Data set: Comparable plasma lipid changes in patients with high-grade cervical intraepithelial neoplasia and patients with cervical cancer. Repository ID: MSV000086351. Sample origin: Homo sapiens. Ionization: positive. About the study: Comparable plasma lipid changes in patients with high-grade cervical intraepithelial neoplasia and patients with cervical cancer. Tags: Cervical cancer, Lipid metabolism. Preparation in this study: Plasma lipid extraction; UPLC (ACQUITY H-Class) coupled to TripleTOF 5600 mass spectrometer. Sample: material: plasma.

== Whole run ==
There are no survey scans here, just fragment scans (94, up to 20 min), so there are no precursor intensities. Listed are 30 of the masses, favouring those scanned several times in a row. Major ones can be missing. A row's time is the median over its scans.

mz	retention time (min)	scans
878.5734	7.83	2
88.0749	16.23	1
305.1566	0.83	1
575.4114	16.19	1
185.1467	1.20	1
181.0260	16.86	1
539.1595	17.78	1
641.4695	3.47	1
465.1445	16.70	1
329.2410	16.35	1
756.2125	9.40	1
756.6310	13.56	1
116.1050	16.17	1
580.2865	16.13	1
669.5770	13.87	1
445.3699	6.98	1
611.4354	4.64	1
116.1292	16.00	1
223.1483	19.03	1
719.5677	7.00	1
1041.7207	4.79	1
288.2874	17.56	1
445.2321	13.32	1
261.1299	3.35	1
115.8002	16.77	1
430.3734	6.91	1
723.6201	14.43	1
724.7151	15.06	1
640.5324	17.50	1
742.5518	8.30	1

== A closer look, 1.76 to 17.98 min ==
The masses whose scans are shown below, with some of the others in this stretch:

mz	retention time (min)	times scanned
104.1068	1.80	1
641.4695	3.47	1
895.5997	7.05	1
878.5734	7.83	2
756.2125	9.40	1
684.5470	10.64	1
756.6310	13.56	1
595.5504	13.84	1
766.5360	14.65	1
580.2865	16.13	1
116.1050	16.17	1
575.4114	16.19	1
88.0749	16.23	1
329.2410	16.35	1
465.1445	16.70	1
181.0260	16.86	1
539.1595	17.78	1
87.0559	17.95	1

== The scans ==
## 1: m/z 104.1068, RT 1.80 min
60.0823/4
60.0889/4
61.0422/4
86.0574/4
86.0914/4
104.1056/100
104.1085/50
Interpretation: Tentatively Choline, C[N+](C)(C)CCO (C5H14NO, [M]+).

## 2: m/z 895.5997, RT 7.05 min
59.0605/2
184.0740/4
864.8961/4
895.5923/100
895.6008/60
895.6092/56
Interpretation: Likely the lipid PC 44:12 (C52H80NO8P, [M+NH4]+).
Peak formulas, by exact mass: 59.0605 C2H7N2+ | 895.5923 precursor | 895.6008 precursor

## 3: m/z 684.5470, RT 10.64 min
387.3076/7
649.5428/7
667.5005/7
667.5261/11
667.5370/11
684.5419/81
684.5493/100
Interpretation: Reads as inorganic or metal-containing ion.

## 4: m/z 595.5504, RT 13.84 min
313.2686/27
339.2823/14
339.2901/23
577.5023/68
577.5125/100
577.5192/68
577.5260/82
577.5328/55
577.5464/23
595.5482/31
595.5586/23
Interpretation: Reads as inorganic or metal-containing ion.

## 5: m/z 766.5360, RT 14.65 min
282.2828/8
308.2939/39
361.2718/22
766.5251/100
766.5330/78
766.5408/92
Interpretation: Best ion formula, uncertain: C43H77NO8P+.
Peak formulas, by exact mass: 308.2939 C20H38NO+ | 361.2718 C23H37O3+ | 766.5330 precursor | 766.5408 precursor
Candidates for C43H76NO8P [M+H]+, with the chance of each: CCCCCC=CCC=CCC=CCC=CCCCC(=O)OCC(O)COP(=O)(O)OCCNC(=O)CCCCCCCC=CCCCCCCCC (0.11) | something else (0.89)

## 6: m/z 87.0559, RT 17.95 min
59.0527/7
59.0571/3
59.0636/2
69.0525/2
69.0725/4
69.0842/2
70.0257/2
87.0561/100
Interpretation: Best ion formula, uncertain: C3H7N2O+. This scan alone may not settle the call.

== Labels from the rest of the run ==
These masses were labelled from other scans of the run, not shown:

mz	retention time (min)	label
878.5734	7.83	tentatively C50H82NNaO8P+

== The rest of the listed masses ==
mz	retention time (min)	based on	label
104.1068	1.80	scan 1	tentatively Choline, C5H14NO [M]+
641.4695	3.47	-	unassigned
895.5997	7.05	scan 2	likely PC 44:12, C52H80NO8P [M+NH4]+
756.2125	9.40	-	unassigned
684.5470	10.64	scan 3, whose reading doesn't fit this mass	unassigned
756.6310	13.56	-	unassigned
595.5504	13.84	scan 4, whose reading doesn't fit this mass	unassigned
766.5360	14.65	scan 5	tentatively C43H77NO8P+
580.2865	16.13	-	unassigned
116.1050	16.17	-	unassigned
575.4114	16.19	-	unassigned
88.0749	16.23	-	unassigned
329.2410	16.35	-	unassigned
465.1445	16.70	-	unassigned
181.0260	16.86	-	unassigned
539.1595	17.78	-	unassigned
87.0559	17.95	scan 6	tentatively C3H7N2O+